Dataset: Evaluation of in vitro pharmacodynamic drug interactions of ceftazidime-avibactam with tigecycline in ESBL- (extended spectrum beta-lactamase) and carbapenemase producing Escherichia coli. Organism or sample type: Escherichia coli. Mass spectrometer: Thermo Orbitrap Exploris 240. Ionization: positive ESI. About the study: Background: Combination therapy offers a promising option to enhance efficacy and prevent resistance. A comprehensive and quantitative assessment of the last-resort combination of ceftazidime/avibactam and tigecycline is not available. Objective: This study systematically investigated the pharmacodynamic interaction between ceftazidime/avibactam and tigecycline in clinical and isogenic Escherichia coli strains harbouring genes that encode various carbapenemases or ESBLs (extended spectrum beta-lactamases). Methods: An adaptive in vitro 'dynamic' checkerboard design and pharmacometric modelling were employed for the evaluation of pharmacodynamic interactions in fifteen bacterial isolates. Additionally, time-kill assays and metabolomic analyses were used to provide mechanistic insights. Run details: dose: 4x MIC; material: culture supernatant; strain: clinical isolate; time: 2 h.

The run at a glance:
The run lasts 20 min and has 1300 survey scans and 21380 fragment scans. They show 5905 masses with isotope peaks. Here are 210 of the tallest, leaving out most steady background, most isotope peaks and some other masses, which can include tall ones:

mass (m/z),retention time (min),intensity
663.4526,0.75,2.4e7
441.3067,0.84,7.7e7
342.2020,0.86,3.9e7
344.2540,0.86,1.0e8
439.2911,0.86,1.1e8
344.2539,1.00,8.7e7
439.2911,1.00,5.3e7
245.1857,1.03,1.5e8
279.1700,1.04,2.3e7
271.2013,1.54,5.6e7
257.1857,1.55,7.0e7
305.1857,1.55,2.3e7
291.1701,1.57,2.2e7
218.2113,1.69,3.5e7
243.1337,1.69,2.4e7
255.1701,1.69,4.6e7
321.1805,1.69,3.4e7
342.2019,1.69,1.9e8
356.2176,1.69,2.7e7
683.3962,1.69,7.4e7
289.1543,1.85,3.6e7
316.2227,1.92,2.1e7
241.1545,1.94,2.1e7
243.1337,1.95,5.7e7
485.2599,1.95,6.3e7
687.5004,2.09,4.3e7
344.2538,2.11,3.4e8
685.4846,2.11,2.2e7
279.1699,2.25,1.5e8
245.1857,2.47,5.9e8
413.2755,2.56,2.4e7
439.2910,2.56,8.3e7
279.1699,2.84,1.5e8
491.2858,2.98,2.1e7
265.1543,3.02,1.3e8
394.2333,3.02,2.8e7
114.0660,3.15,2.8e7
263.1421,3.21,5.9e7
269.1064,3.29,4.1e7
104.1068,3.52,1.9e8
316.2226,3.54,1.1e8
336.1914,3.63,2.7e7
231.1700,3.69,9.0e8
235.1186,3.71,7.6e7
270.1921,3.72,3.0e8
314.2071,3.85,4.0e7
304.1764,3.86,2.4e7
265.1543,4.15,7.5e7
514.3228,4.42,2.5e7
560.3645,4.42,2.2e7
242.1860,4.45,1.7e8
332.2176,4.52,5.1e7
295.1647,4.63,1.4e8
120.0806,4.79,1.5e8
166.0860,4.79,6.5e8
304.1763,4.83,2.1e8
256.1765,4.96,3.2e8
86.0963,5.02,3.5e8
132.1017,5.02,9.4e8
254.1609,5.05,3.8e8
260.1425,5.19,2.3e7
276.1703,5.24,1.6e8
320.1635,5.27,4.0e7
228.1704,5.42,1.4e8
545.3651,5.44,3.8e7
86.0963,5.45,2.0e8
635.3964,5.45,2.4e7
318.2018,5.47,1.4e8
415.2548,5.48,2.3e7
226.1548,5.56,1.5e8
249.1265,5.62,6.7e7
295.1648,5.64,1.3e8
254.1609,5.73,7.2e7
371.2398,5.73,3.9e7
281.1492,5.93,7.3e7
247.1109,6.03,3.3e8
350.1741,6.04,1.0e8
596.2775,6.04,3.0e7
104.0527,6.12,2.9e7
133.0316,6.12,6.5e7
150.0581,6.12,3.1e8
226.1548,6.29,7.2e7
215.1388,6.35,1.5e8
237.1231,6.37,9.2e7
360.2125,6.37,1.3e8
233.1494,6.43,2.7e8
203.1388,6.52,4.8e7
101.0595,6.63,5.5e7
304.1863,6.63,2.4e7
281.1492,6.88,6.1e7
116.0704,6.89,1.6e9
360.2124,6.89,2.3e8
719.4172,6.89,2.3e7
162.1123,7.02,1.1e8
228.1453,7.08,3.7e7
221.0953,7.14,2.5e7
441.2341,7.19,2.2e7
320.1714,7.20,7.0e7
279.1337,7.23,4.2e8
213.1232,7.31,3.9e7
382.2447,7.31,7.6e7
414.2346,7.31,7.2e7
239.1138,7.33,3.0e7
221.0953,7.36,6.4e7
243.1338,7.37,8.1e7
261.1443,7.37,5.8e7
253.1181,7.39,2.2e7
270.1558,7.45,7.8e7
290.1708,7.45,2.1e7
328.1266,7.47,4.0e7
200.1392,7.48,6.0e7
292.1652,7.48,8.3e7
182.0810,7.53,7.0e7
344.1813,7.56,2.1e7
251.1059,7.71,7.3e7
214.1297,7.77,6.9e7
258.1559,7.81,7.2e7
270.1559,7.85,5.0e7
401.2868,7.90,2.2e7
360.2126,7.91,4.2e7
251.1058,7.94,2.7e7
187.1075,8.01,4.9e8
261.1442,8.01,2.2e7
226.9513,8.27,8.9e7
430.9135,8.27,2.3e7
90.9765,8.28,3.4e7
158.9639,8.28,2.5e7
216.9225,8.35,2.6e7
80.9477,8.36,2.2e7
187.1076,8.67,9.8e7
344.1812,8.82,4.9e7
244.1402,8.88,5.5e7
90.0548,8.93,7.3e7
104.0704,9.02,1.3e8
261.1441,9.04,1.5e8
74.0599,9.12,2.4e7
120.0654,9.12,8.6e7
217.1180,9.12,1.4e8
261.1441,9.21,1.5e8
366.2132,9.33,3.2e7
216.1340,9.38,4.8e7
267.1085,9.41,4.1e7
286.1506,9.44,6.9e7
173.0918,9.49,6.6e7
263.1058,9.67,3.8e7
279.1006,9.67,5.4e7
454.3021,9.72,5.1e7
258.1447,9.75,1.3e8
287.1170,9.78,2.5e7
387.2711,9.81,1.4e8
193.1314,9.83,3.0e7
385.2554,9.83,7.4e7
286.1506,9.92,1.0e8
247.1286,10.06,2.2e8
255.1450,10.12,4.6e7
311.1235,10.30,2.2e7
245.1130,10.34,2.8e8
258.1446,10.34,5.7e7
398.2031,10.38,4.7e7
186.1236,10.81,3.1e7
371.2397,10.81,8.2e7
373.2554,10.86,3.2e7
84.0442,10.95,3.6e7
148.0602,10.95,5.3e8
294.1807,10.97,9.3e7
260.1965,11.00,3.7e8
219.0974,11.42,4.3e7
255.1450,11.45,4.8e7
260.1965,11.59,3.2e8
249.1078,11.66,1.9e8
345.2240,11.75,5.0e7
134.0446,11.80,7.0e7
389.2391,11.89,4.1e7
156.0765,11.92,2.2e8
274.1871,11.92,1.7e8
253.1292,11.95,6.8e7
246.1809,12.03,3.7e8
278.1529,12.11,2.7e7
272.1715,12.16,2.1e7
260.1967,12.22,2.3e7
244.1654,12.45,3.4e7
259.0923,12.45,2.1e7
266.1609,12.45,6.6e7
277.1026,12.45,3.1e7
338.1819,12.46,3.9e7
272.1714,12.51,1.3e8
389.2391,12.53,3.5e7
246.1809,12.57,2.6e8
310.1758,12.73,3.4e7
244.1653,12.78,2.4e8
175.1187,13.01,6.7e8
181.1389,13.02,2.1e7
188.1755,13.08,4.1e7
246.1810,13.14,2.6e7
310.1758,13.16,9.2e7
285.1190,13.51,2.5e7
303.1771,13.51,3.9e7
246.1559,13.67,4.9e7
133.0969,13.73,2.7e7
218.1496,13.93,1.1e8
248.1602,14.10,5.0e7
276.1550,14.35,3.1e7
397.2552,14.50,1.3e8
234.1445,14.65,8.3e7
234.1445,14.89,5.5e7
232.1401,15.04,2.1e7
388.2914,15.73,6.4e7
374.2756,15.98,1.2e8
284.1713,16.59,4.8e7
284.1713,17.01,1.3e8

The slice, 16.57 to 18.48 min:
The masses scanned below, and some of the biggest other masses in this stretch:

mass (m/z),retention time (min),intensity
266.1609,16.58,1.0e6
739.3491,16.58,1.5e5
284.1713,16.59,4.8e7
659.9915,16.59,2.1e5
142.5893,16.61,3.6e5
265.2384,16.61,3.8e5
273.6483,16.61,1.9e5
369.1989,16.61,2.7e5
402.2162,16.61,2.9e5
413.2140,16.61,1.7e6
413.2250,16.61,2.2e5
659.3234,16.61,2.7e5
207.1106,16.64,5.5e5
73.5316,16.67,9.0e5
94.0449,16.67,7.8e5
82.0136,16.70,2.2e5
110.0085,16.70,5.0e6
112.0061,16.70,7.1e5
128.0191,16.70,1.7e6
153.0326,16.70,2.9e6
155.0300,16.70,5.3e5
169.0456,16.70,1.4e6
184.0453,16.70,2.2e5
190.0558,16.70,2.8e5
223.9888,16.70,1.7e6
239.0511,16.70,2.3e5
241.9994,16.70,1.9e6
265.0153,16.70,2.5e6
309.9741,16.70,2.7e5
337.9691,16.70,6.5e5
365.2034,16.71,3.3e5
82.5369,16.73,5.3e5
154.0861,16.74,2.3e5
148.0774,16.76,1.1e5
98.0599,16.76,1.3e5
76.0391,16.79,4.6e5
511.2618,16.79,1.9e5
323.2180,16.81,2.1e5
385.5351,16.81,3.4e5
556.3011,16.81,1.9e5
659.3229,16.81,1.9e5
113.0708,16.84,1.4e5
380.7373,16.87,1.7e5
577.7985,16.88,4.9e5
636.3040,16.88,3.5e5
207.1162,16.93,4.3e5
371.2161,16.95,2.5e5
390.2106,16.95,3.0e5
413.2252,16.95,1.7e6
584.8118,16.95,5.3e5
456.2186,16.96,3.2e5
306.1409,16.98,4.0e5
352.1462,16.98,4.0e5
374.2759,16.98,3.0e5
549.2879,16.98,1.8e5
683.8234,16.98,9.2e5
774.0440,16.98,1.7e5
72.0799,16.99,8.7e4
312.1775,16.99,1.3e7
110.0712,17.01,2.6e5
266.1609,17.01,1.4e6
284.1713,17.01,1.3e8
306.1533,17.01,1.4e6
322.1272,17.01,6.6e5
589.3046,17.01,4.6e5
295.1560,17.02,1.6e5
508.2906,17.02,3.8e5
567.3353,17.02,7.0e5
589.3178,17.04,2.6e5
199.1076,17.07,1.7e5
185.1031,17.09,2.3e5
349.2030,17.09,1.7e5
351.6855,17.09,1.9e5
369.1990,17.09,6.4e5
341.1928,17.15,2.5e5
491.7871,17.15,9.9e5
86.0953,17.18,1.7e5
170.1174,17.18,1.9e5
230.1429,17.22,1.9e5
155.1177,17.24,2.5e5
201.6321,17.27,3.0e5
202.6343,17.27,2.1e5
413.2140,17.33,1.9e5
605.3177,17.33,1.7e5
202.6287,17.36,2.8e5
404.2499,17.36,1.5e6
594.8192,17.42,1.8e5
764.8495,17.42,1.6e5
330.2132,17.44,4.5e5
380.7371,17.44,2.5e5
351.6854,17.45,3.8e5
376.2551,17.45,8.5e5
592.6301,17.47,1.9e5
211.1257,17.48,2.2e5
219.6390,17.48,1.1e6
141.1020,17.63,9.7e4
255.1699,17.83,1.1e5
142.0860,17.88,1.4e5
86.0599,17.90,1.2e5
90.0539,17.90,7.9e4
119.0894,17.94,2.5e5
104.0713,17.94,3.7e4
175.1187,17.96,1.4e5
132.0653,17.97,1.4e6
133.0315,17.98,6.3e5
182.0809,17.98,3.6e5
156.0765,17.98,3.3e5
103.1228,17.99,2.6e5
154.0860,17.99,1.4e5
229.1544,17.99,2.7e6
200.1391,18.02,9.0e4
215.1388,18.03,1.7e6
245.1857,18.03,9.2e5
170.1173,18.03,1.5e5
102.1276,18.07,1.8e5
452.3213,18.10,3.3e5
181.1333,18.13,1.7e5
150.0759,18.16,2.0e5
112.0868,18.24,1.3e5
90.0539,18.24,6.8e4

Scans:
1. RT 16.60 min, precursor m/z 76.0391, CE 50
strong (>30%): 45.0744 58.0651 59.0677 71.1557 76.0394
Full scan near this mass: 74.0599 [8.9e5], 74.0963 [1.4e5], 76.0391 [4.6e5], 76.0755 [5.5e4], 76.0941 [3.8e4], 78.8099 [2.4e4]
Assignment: Ion formula probably C2H6NO2+. Much of the strong signal is not assigned to this ion.

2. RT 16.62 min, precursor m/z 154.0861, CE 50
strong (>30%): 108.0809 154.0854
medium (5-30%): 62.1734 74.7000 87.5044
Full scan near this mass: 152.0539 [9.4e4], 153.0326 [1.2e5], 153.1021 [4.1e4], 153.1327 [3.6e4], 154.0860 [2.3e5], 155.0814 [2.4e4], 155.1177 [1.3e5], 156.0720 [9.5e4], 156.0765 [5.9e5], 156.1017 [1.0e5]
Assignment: C8H12NO2+; most likely C8H11NO2 as [M+H]+. No structure assigned. This scan alone may not settle the call. Confidence 0.81.
Annotated peaks: 108.0809 = C7H10N+ loss of CH2O2; 154.0854 = C8H12NO2+ precursor

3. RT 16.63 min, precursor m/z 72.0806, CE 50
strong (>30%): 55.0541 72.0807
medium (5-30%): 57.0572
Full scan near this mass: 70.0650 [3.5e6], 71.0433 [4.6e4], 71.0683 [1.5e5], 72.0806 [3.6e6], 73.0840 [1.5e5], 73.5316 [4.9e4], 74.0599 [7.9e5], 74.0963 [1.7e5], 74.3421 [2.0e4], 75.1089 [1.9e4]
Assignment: Ion formula C4H10N+; adduct and structure open. Possibly formed in the source. Confidence 1.00.
Annotated peaks: 55.0541 = C4H7+ loss of NH3; 72.0807 = C4H10N+ precursor

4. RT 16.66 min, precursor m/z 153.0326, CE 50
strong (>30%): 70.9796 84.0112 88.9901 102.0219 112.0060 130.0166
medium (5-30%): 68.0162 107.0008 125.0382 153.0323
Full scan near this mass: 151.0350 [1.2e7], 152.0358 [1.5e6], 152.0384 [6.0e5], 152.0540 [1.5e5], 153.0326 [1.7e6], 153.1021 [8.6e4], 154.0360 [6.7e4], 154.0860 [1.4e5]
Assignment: Neutral losses: CO to 125.0382.

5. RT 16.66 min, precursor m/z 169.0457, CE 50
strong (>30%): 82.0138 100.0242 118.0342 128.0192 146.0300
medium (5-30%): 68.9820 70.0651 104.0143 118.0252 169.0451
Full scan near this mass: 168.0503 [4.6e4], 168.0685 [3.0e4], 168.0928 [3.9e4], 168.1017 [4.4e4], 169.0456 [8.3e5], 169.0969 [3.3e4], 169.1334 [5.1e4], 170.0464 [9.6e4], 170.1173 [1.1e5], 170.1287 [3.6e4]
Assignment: Likely magnesium adduct ion: MgC5H9N2O3+. Confidence 0.91.

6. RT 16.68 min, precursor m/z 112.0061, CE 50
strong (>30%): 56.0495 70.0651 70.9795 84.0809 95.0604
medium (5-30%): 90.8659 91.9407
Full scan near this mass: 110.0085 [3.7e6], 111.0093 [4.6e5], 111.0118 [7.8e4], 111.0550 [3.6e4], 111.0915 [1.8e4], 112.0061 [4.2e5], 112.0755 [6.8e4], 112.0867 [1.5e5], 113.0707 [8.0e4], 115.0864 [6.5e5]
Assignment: Not annotated.

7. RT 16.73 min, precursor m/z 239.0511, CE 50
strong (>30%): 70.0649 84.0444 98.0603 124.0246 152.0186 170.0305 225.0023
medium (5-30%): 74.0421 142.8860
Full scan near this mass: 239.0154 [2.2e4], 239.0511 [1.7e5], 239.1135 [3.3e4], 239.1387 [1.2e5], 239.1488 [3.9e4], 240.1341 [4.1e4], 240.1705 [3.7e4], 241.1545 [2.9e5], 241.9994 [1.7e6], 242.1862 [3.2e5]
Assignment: No annotation. The spectrum may be mixed.

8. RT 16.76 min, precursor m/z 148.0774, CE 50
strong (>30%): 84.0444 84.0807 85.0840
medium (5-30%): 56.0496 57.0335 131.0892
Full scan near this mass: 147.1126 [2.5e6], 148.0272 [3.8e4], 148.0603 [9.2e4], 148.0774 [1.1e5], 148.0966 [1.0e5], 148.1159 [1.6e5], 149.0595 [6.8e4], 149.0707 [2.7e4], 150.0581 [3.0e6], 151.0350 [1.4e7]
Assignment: Small ions: 84.0807 C5H10N+, 57.0335 C3H5O+, 56.0496 C3H6N+. The spectrum may be mixed.

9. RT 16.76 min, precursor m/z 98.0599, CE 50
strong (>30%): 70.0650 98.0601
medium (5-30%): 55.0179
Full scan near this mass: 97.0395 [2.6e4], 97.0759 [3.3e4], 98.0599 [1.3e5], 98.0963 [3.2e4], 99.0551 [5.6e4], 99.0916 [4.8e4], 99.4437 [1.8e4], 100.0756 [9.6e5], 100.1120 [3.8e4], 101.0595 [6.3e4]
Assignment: Ion formula C5H8NO+; adduct and structure open. Confidence 1.00.
Annotated peaks: 55.0179 = C3H3O+ loss of C2H5N; 70.0650 = C4H8N+ loss of CO; 98.0601 = C5H8NO+ precursor

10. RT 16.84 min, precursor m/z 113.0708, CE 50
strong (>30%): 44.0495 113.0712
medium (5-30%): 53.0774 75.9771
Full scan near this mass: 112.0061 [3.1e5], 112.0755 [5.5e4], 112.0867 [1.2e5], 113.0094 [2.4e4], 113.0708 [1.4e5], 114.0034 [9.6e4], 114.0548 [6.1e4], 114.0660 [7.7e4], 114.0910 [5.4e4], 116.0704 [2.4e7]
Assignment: Ion formula C5H9N2O+; adduct and structure open. Confidence 0.95.
Annotated peaks: 44.0495 = C2H6N+ loss of C3H3NO; 113.0712 = C5H9N2O+ precursor

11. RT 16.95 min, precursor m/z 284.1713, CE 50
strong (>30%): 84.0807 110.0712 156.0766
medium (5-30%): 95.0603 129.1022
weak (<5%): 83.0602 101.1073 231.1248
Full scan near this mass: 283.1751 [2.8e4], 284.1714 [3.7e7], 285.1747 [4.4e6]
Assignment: [M+H]+ of C12H21N5O3; probably lysylhistidine, NCCCCC(N)C(=O)NC(Cc1cnc[nH]1)C(=O)O or a near isomer. Confidence 0.72.
Annotated peaks: 83.0602 = C4H7N2+; 84.0807 = C5H10N+; 95.0603 = C5H7N2+; 110.0712 = C5H8N3+; 129.1022 = C6H13N2O+; 156.0766 = C6H10N3O2+; 231.1248 = C12H15N4O+ loss of 2 H2O + NH3

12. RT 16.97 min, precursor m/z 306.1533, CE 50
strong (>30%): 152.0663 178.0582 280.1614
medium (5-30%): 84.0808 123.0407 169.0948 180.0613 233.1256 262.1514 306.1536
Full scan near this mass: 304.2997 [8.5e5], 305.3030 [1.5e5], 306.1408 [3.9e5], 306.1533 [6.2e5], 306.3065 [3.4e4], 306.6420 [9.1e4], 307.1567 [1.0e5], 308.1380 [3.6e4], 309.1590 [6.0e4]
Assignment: Elutes with scan 11, and together they fit one molecule, C12H21N5O3, as [M+H]+ there and [M+Na]+ here. The ion is then C12H21N5NaO3+.
Possible structures for C12H21N5O3 [M+Na]+ (probability): lysylhistidine, NCCCCC(N)C(=O)NC(Cc1cnc[nH]1)C(=O)O 0.28; Histidinyl-Lysine, NCCCCC(NC(=O)C(N)Cc1c[nH]cn1)C(=O)O 0.06; none of these 0.66
Annotated peaks: 84.0808 = C5H10N+; 123.0407 = C5H8NaO2+; 169.0948 = C6H14N2NaO2+; 178.0582 = C6H9N3NaO2+; 233.1256 = C11H18N2NaO2+ loss of CH3N3O; 306.1536 = C12H21N5NaO3+ precursor

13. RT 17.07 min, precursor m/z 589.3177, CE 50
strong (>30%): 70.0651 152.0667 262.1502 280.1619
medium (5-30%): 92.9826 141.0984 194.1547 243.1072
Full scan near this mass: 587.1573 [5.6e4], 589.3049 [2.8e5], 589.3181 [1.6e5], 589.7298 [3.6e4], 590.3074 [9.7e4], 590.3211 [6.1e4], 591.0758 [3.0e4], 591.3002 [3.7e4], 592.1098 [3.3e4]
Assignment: C24H42N10NaO6+; most likely C12H21N5O3 as [2M+Na]+. No structure assigned. This ion alone may not settle the call. Confidence 0.91.
Annotated peaks: 70.0651 = C4H8N+; 152.0667 = C3H10N3O4+; 194.1547 = C12H20NO+; 243.1072 = C8H12N8Na+

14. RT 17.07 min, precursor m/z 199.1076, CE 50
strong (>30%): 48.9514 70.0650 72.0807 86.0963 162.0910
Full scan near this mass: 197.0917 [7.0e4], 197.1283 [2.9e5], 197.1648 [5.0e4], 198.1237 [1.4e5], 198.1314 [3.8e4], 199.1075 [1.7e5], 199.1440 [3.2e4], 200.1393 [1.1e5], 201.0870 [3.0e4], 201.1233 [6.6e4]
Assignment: C9H15N2O3+; most likely C9H14N2O3 as [M+H]+. No structure assigned. Confidence 0.72.
Annotated peaks: 70.0650 = C4H8N+; 72.0807 = C4H10N+; 86.0963 = C5H12N+

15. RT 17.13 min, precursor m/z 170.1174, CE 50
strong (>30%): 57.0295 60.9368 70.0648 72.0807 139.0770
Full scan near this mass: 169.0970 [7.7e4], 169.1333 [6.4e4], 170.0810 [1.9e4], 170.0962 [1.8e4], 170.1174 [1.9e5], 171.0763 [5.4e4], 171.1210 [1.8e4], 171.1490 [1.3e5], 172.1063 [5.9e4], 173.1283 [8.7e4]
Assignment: C9H16NO2+; most likely C9H15NO2 as [M+H]+. No structure assigned. Confidence 0.72.
Annotated peaks: 70.0648 = C4H8N+; 72.0807 = C4H10N+ loss of C5H6O2

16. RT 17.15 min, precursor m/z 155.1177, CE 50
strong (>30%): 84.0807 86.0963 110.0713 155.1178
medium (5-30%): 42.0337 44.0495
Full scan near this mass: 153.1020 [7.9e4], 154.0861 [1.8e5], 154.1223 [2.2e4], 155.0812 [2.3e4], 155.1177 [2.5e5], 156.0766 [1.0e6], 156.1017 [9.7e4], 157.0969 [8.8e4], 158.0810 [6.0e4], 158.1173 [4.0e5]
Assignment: Ion formula C8H15N2O+; adduct and structure open. Confidence 0.99.
Annotated peaks: 42.0337 = C2H4N+; 44.0495 = C2H6N+; 84.0807 = C5H10N+ loss of C3H5NO; 86.0963 = C5H12N+ loss of C3H3NO; 155.1178 = C8H15N2O+ precursor

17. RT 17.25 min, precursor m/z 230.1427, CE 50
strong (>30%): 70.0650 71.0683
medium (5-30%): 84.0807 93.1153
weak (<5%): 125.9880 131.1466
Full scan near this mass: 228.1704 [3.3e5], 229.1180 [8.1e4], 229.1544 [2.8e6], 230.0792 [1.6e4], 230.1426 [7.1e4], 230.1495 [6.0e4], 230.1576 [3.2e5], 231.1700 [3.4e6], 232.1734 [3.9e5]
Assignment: Small ions: 84.0807 C5H10N+, 70.0650 C4H8N+. The spectrum may be mixed.

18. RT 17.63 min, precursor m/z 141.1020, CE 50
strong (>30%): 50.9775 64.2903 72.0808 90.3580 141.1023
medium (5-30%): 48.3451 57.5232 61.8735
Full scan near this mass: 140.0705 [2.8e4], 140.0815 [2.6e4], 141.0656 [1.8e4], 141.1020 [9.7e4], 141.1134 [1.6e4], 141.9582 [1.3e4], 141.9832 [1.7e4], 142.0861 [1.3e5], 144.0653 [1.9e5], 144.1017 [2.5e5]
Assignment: Ion formula C7H13N2O+; adduct and structure open. This scan alone may not settle the call. Much of the strong signal is not assigned to this ion.

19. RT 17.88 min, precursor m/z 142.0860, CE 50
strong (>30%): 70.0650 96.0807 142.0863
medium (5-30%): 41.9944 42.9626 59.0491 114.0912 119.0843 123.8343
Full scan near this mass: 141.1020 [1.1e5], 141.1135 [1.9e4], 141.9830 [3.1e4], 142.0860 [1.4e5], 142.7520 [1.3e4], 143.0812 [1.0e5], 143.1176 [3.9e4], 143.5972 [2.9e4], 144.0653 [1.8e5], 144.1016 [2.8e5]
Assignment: Ion formula C7H12NO2+; adduct and structure open. Confidence 1.00.
Possible structures for C7H11NO2 [M+H]+ (probability): CC1OC(=O)C2CCCN12 0.17; none of these 0.83
Annotated peaks: 59.0491 = C3H7O+ loss of C4H5NO; 70.0650 = C4H8N+ loss of C3H4O2; 96.0807 = C6H10N+ loss of CH2O2; 114.0912 = C6H12NO+ loss of CO; 142.0863 = C7H12NO2+ precursor

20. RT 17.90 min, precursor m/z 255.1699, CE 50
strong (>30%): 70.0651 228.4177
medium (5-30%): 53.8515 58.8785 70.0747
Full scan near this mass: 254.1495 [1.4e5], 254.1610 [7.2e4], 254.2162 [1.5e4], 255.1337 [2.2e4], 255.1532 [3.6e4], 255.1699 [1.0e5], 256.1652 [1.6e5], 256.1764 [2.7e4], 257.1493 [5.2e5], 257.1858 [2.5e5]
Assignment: Ion formula C13H23N2O3+; adduct and structure open. This scan alone may not settle the call. Much of the strong signal is not assigned to this ion.

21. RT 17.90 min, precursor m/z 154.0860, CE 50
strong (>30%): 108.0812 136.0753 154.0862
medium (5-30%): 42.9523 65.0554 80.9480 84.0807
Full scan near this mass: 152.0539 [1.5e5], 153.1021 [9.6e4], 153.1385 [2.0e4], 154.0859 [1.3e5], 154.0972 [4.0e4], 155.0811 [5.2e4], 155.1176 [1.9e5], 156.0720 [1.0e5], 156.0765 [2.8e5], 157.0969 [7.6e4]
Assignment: Ion formula C8H12NO2+; adduct and structure open. Confidence 0.98.
Annotated peaks: 84.0807 = C5H10N+ loss of C3H2O2; 108.0812 = C7H10N+ loss of CH2O2; 136.0753 = C8H10NO+ loss of H2O; 154.0862 = C8H12NO2+ precursor

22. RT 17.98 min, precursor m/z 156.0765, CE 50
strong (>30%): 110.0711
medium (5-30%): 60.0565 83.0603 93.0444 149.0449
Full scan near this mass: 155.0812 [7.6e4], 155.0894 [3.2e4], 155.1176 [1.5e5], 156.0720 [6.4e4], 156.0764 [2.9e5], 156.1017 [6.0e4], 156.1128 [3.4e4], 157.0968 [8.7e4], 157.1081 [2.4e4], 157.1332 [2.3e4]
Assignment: [M+H]+ of C6H9N3O2; best candidate, uncertain: histidine, NC(Cc1c[nH]cn1)C(=O)O. Confidence 0.62.
Possible structures for C6H9N3O2 [M+H]+ (probability): histidine, NC(Cc1c[nH]cn1)C(=O)O 0.62; none of these 0.38
Annotated peaks: 83.0603 = C4H7N2+ loss of C2H3NO2; 93.0444 = C5H5N2+ loss of CH5NO2; 110.0711 = C5H8N3+ loss of CH2O2

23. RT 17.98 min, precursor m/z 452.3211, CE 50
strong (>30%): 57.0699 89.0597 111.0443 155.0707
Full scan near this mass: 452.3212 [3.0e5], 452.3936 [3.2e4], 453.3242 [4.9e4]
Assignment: [M+NH4]+ of C22H42O8; best candidate, uncertain: Bis[2-(2-butoxyethoxy)ethyl] hexandioate, CCCCOCCOCCOC(=O)CCCCC(=O)OCCOCCOCCCC. Confidence 0.51.
Possible structures for C22H42O8 [M+NH4]+ (probability): Bis[2-(2-butoxyethoxy)ethyl] hexandioate, CCCCOCCOCCOC(=O)CCCCC(=O)OCCOCCOCCCC 0.51; bis[2-[2-(2-methylpropoxy)ethoxy]ethyl] hexanedioate, CC(C)COCCOCCOC(=O)CCCCC(=O)OCCOCCOCC(C)C 0.04; none of these 0.45
Annotated peaks: 57.0699 = C4H9+; 89.0597 = C4H9O2+; 111.0443 = C6H7O2+; 155.0707 = C8H11O3+

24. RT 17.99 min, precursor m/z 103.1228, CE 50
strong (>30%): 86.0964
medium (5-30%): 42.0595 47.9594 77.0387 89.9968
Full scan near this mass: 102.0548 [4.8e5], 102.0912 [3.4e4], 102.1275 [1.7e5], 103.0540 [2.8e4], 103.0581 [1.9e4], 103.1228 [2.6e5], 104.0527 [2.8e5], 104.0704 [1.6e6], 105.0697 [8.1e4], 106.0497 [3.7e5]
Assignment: C5H15N2+; most likely C5H14N2 as [M+H]+. No structure assigned. Confidence 0.83.
Possible structures for C5H14N2 [M+H]+ (probability): Cadaverine, NCCCCCN 0.11; Dimethylaminopropylamine, CN(C)CCCN 0.09; N-Isopropylethylenediamine, CC(C)NCCN 0.07; 1-N'-propan-2-ylethane-1,1-diamine, CC(C)NC(C)N 0.03; none of these 0.70
Annotated peaks: 86.0964 = C5H12N+ loss of NH3

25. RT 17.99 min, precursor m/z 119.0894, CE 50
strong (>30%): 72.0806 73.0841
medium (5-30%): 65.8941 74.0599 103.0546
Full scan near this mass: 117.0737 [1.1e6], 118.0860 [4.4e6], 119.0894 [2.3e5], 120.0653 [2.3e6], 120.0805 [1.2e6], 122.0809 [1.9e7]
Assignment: Neutral losses: CH2O2 to 73.0841.

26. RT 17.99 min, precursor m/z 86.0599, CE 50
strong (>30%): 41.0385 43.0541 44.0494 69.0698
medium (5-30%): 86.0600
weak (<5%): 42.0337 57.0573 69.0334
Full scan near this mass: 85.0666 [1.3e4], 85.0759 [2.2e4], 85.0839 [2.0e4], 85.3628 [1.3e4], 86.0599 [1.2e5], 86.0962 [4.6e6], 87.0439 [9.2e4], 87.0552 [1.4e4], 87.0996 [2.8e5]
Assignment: C4H8NO+; most likely C4H7NO as [M+H]+. No structure assigned. Confidence 0.90. The spectrum may be mixed.
Possible structures for C4H7NO [M+H]+ (probability): pyrrolidin-3-one, O=C1CCNC1 0.10; 2-methylazetidin-3-one, CC1NCC1=O 0.03; none of these 0.87
Annotated peaks: 41.0385 = C3H5+ loss of CH3NO; 42.0337 = C2H4N+ loss of C2H4O; 43.0541 = C3H7+ loss of HNCO; 44.0494 = C2H6N+ loss of C2H2O; 69.0334 = C4H5O+ loss of NH3; 86.0600 = C4H8NO+ precursor

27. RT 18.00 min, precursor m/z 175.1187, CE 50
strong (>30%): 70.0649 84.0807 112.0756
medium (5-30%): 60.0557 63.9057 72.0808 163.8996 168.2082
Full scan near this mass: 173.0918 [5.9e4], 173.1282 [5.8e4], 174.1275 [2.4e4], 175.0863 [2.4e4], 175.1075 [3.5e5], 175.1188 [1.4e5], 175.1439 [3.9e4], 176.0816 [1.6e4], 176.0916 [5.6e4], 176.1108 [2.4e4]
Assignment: Likely Arginine, NC(N)=NCCCC(N)C(=O)O (C6H14N4O2, [M+H]+). Confidence 0.74. Class: Carboxylic acids and derivatives. The spectrum may be mixed.
Possible structures for C6H14N4O2 [M+H]+ (probability): Arginine, NC(N)=NCCCC(N)C(=O)O 0.74; none of these 0.26
Annotated peaks: 70.0649 = C4H8N+; 72.0808 = C4H10N+; 84.0807 = C5H10N+ loss of CH5N3O2

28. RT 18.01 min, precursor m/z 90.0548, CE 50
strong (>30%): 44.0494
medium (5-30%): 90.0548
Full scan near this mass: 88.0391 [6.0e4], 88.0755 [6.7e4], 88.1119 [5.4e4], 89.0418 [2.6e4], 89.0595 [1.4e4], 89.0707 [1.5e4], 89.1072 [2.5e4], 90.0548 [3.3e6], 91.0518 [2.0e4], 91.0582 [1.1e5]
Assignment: C3H8NO2+; most likely C3H7NO2 as [M+H]+. No structure assigned. This scan alone may not settle the call. Confidence 0.71.
Possible structures for C3H7NO2 [M+H]+ (probability): Alanine, CC(N)C(=O)O 0.31; Sarcosine, CNCC(=O)O 0.03; none of these 0.66
Annotated peaks: 44.0494 = C2H6N+ loss of CH2O2; 90.0548 = C3H8NO2+ precursor

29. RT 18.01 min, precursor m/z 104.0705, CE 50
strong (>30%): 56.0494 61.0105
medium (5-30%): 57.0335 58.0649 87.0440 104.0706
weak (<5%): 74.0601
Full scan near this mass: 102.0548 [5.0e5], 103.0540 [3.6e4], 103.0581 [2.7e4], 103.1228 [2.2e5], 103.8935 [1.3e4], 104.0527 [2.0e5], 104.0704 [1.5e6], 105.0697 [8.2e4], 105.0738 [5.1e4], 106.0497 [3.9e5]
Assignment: C4H10NO2+; most likely C4H9NO2 as [M+H]+. No structure assigned. Confidence 0.86.
Possible structures for C4H9NO2 [M+H]+ (probability): (3-aminooxetan-3-yl)methanol, NC1(CO)COC1 0.11; none of these 0.89
Annotated peaks: 56.0494 = C3H6N+ loss of CH4O2; 57.0335 = C3H5O+ loss of CH5NO; 58.0649 = C3H8N+ loss of CH2O2; 74.0601 = C3H8NO+ loss of CH2O; 87.0440 = C4H7O2+ loss of NH3; 104.0706 = C4H10NO2+ precursor

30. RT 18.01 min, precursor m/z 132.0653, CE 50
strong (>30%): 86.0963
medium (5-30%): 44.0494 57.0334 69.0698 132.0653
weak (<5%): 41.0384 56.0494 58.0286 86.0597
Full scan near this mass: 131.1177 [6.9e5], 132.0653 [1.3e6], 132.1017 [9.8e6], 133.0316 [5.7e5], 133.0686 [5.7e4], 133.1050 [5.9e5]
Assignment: Ion formula C5H10NO3+; adduct and structure open. Much of the strong signal is not assigned to this ion. The spectrum may be mixed.

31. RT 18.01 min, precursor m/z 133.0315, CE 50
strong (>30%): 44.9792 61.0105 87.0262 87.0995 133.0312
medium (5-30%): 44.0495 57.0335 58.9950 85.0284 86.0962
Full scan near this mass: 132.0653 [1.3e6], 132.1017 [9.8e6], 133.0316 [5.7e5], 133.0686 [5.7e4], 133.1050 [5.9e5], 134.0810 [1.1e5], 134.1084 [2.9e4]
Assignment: Neutral losses: CH2O2 to 87.0262. Small ions: 85.0284 C4H5O2+, 57.0335 C3H5O+. The spectrum may be mixed.

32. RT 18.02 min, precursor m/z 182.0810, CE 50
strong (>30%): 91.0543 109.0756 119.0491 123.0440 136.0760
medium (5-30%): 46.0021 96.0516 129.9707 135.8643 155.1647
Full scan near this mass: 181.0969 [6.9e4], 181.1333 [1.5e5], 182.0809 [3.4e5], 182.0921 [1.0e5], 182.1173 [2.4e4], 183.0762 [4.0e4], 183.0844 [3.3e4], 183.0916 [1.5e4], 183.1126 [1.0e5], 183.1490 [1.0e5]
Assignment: C9H12NO3+; most likely C9H11NO3 as [M+H]+. No structure assigned. This scan alone may not settle the call. Confidence 0.84.
Possible structures for C9H11NO3 [M+H]+ (probability): Tyrosine, NC(Cc1ccc(O)cc1)C(=O)O 0.39; 3-Hydroxyphenylalanine, NC(Cc1cccc(O)c1)C(=O)O 0.05; o-Tyrosine, NC(Cc1ccccc1O)C(=O)O 0.04; none of these 0.52
Annotated peaks: 91.0543 = C7H7+ loss of C2H5NO3; 119.0491 = C8H7O+ loss of CH5NO2; 123.0440 = C7H7O2+ loss of C2H5NO; 136.0760 = C8H10NO+ loss of CH2O2

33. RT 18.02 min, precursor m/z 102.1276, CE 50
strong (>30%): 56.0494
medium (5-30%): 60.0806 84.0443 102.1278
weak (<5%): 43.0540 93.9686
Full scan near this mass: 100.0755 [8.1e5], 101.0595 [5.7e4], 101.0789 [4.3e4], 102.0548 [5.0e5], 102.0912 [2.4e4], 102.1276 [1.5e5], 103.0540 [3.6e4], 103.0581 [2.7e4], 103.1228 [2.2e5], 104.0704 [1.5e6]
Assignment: Ion formula C6H16N+; adduct and structure open. The spectrum may be mixed.

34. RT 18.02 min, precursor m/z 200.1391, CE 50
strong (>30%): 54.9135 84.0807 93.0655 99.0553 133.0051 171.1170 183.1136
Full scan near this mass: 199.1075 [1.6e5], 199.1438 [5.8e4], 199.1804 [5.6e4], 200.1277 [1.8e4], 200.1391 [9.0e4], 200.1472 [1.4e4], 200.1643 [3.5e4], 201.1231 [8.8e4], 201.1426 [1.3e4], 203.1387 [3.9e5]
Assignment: Ion formula probably C9H18N3O2+.

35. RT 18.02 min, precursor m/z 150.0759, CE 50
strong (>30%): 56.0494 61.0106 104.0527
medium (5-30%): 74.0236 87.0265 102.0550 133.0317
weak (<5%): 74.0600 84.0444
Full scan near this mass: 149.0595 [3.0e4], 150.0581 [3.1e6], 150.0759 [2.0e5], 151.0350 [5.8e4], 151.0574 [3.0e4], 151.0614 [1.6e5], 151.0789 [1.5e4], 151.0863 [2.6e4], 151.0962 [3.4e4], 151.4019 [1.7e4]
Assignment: C5H12NO4+; most likely C5H11NO4 as [M+H]+. No structure assigned. Much of the strong signal is not assigned to this ion. The spectrum may be mixed.

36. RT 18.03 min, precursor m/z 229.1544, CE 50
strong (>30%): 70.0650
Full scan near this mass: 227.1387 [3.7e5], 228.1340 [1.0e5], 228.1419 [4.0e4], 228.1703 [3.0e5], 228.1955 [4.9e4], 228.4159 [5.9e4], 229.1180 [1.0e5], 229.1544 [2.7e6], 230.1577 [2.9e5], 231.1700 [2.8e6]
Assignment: C11H21N2O3+; most likely C11H20N2O3 as [M+H]+. No structure assigned. Confidence 0.75.
Possible structures for C11H20N2O3 [M+H]+ (probability): Pro-ile, CCC(C)C(NC(=O)C1CCCN1)C(=O)O 0.14; none of these 0.86
Annotated peaks: 70.0650 = C4H8N+

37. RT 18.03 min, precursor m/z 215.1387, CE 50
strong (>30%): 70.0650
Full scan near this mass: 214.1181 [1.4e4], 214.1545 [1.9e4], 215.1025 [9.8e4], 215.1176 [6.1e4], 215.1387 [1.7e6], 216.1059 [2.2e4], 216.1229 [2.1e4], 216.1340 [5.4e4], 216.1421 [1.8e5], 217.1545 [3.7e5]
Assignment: [M+H]+ of C10H18N2O3; probably H-Pro-Val-OH, CC(C)C(NC(=O)C1CCCN1)C(=O)O or a near isomer. Confidence 0.78.
Annotated peaks: 70.0650 = C4H8N+

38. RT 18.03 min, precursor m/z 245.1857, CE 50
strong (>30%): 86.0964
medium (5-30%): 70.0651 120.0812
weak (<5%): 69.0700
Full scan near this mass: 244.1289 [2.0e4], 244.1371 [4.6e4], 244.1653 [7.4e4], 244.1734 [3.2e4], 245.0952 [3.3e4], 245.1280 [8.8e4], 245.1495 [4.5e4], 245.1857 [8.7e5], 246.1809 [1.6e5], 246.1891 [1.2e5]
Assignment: [M+H]+ of C12H24N2O3; a weak lead is H-Leu-Ile-OH, CCC(C)C(NC(=O)C(N)CC(C)C)C(=O)O or something close to it. Confidence 0.57.
Annotated peaks: 70.0651 = C4H8N+; 86.0964 = C5H12N+; 120.0812 = C8H10N+

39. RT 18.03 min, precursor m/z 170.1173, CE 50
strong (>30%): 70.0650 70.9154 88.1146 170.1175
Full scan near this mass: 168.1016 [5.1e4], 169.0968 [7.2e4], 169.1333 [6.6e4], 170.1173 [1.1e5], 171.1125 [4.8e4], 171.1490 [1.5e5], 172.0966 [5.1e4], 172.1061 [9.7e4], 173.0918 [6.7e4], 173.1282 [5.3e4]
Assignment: C9H16NO2+; most likely C9H15NO2 as [M+H]+. No structure assigned.

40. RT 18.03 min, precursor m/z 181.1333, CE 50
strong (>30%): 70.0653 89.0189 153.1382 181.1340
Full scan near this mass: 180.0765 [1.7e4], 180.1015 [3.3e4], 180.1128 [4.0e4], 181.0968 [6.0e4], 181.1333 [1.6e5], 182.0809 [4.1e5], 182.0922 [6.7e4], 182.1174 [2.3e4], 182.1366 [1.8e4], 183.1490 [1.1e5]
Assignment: C10H17N2O+; most likely C10H16N2O as [M+H]+. No structure assigned. Confidence 0.72.
Possible structures for C10H16N2O [M+H]+ (probability): Smipine, O=CN1CCCCC1C1=NCCC1 0.21; 2-(3,4-dihydro-2H-pyrrol-4-yl)piperidine-1-carbaldehyde, O=CN1CCCCC1C1C=NCC1 0.06; none of these 0.73
Annotated peaks: 70.0653 = C4H8N+; 153.1382 = C9H17N2+ loss of CO; 181.1340 = C10H17N2O+ precursor

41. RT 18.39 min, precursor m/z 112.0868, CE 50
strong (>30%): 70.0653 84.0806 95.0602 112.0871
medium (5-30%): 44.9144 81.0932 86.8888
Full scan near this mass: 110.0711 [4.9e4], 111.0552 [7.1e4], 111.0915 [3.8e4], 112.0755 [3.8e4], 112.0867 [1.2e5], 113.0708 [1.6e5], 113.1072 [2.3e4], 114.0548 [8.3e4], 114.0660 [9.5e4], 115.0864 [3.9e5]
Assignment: C5H10N3+; most likely C5H9N3 as [M+H]+. No structure assigned. Confidence 0.84.
Possible structures for C5H9N3 [M+H]+ (probability): Histamine, NCCc1c[nH]cn1 0.37; 2,5-dihydropyrrole-1-carboximidamide, N=C(N)N1CC=CC1 0.13; none of these 0.50
Annotated peaks: 70.0653 = C4H8N+ loss of CH2N2; 95.0602 = C5H7N2+ loss of NH3; 112.0871 = C5H10N3+ precursor

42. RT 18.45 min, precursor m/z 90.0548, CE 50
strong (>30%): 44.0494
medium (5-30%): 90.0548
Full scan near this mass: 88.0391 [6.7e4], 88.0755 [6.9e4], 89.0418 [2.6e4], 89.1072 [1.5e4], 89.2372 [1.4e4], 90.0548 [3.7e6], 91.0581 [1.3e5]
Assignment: [M+H]+ of C3H7NO2; best candidate, uncertain: Alanine, CC(N)C(=O)O. Confidence 0.51.
Possible structures for C3H7NO2 [M+H]+ (probability): Alanine, CC(N)C(=O)O 0.51; Sarcosine, CNCC(=O)O 0.13; none of these 0.36
Annotated peaks: 44.0494 = C2H6N+ loss of CH2O2; 90.0548 = C3H8NO2+ precursor

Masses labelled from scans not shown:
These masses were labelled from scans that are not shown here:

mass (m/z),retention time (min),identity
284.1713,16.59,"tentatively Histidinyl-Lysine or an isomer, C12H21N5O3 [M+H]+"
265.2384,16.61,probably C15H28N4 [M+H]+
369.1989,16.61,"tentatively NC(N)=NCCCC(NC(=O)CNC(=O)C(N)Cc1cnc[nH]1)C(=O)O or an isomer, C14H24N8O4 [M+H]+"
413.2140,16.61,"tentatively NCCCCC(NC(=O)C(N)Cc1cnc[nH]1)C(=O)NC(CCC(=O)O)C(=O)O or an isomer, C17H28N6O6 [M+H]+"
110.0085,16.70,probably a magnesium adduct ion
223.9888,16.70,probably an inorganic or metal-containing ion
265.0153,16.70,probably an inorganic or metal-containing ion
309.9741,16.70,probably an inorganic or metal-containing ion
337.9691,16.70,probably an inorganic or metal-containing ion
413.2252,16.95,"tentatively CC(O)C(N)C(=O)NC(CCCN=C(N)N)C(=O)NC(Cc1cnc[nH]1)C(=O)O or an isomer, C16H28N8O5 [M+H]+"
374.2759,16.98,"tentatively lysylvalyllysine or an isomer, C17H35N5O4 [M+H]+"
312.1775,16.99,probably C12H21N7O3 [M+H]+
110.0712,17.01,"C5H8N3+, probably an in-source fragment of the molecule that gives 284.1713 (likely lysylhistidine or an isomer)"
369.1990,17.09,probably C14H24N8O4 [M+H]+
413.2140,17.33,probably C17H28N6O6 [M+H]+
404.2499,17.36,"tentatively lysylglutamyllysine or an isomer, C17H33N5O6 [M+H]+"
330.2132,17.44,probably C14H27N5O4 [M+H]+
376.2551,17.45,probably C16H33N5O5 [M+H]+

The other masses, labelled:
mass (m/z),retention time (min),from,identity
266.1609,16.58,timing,probably [M+H-H2O]+ of the molecule that gives 284.1713 (tentatively Histidinyl-Lysine or an isomer)
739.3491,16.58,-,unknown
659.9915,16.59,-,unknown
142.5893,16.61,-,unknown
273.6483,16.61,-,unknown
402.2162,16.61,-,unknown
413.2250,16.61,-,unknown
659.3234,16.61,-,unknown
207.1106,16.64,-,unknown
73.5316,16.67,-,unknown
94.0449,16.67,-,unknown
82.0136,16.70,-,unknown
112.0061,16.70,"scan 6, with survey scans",probably an isotope peak of 110.0085
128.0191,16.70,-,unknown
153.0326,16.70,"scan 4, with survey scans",probably an isotope peak of 151.0350
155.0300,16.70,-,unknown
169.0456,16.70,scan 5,probably a magnesium adduct ion
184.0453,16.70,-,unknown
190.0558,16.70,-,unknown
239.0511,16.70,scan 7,unknown
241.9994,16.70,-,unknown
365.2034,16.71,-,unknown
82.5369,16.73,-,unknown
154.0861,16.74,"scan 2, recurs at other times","probably C8H11NO2 [M+H]+ (perhaps background, or a peak's tail)"
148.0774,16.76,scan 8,unknown
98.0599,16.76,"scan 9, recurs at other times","C5H8NO+ (perhaps background, or a peak's tail)"
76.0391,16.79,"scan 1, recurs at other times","tentatively C2H6NO2+ (the spectrum may be mixed) (perhaps background, or a peak's tail)"
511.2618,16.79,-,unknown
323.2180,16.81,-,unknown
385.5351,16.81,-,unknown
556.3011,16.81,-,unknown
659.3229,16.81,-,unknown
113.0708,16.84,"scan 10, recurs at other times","C5H9N2O+ (perhaps background, or a peak's tail)"
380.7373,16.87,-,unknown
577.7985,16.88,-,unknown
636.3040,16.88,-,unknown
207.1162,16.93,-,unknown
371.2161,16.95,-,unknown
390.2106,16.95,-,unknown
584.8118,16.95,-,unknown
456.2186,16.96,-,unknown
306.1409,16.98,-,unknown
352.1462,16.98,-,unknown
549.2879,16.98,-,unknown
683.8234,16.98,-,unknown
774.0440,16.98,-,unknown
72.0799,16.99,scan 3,C4H10N+
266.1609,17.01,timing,probably [M+H-H2O]+ of the molecule that gives 284.1713 (likely lysylhistidine or an isomer)
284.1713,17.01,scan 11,"likely lysylhistidine or an isomer, C12H21N5O3 [M+H]+"
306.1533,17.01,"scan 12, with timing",probably [M+Na]+ of the molecule that gives 284.1713 (likely lysylhistidine or an isomer)
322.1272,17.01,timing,probably [M+K]+ of the molecule that gives 284.1713 (likely lysylhistidine or an isomer)
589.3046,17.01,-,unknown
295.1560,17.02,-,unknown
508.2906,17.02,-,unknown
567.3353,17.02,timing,probably [2M+H]+ of the molecule that gives 284.1713 (likely lysylhistidine or an isomer)
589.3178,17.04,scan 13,probably C12H21N5O3 [2M+Na]+
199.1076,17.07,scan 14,probably C9H14N2O3 [M+H]+
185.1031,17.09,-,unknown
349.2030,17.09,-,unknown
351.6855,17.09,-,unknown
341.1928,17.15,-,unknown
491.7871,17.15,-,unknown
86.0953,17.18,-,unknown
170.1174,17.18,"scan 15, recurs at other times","probably C9H15NO2 [M+H]+ (perhaps background, or a peak's tail)"
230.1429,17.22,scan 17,unknown
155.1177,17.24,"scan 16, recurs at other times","C8H15N2O+ (perhaps background, or a peak's tail)"
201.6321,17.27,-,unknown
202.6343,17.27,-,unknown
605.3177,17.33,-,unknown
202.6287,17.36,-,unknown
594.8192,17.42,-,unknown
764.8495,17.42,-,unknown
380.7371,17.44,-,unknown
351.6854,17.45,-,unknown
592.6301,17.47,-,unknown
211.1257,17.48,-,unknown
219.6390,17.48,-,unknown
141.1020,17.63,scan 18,probably C7H13N2O+ (the spectrum may be mixed)
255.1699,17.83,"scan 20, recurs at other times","probably C13H23N2O3+ (the spectrum may be mixed) (perhaps background, or a peak's tail)"
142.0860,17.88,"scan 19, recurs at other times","C7H12NO2+ (perhaps background, or a peak's tail)"
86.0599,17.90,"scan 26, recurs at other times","probably C4H7NO [M+H]+ (the spectrum may be mixed) (perhaps background, or a peak's tail)"
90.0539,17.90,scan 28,probably C3H7NO2 [M+H]+
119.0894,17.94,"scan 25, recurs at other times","unknown (perhaps background, or a peak's tail)"
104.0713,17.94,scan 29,probably C4H9NO2 [M+H]+
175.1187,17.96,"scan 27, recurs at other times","likely Arginine, C6H14N4O2 [M+H]+ (the spectrum may be mixed) (perhaps background, or a peak's tail)"
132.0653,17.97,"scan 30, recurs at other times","probably C5H10NO3+ (the spectrum may be mixed) (perhaps background, or a peak's tail)"
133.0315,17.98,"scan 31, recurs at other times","unknown (perhaps background, or a peak's tail)"
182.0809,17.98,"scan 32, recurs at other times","probably C9H11NO3 [M+H]+ (perhaps background, or a peak's tail)"
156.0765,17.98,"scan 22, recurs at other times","tentatively histidine, C6H9N3O2 [M+H]+ (perhaps background, or a peak's tail)"
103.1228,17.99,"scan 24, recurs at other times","probably C5H14N2 [M+H]+ (perhaps background, or a peak's tail)"
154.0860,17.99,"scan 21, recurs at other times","C8H12NO2+ (perhaps background, or a peak's tail)"
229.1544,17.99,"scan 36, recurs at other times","probably C11H20N2O3 [M+H]+ (perhaps background, or a peak's tail)"
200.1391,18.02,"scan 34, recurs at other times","tentatively C9H18N3O2+ (perhaps background, or a peak's tail)"
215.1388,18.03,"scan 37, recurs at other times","likely H-Pro-Val-OH or an isomer, C10H18N2O3 [M+H]+ (perhaps background, or a peak's tail)"
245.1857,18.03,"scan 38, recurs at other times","tentatively H-Leu-Ile-OH or an isomer, C12H24N2O3 [M+H]+ (perhaps background, or a peak's tail)"
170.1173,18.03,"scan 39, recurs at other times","probably C9H15NO2 [M+H]+ (perhaps background, or a peak's tail)"
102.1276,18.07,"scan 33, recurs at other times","probably C6H16N+ (the spectrum may be mixed) (perhaps background, or a peak's tail)"
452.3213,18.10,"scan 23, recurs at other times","tentatively Bis[2-(2-butoxyethoxy)ethyl] hexandioate, C22H42O8 [M+NH4]+, usually a lab contaminant (perhaps background, or a peak's tail)"
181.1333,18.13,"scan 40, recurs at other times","probably C10H16N2O [M+H]+ (perhaps background, or a peak's tail)"
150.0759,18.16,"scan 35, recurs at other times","probably C5H11NO4 [M+H]+ (the spectrum may be mixed) (perhaps background, or a peak's tail)"
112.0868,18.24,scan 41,probably C5H9N3 [M+H]+
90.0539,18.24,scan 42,"tentatively Alanine, C3H7NO2 [M+H]+"

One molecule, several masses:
- At 16.59 min, 2 masses probably come from one molecule, tentatively Histidinyl-Lysine or an isomer (C12H21N5O3): 284.1713 [M+H]+ and 266.1609 [M+H-H2O]+.
- At 17.01 min, 6 masses probably come from one molecule, likely lysylhistidine or an isomer (C12H21N5O3): 284.1713 [M+H]+, 306.1533 [M+Na]+, 322.1272 [M+K]+, 266.1609 [M+H-H2O]+, 567.3353 [2M+H]+ and 110.0712 fragment.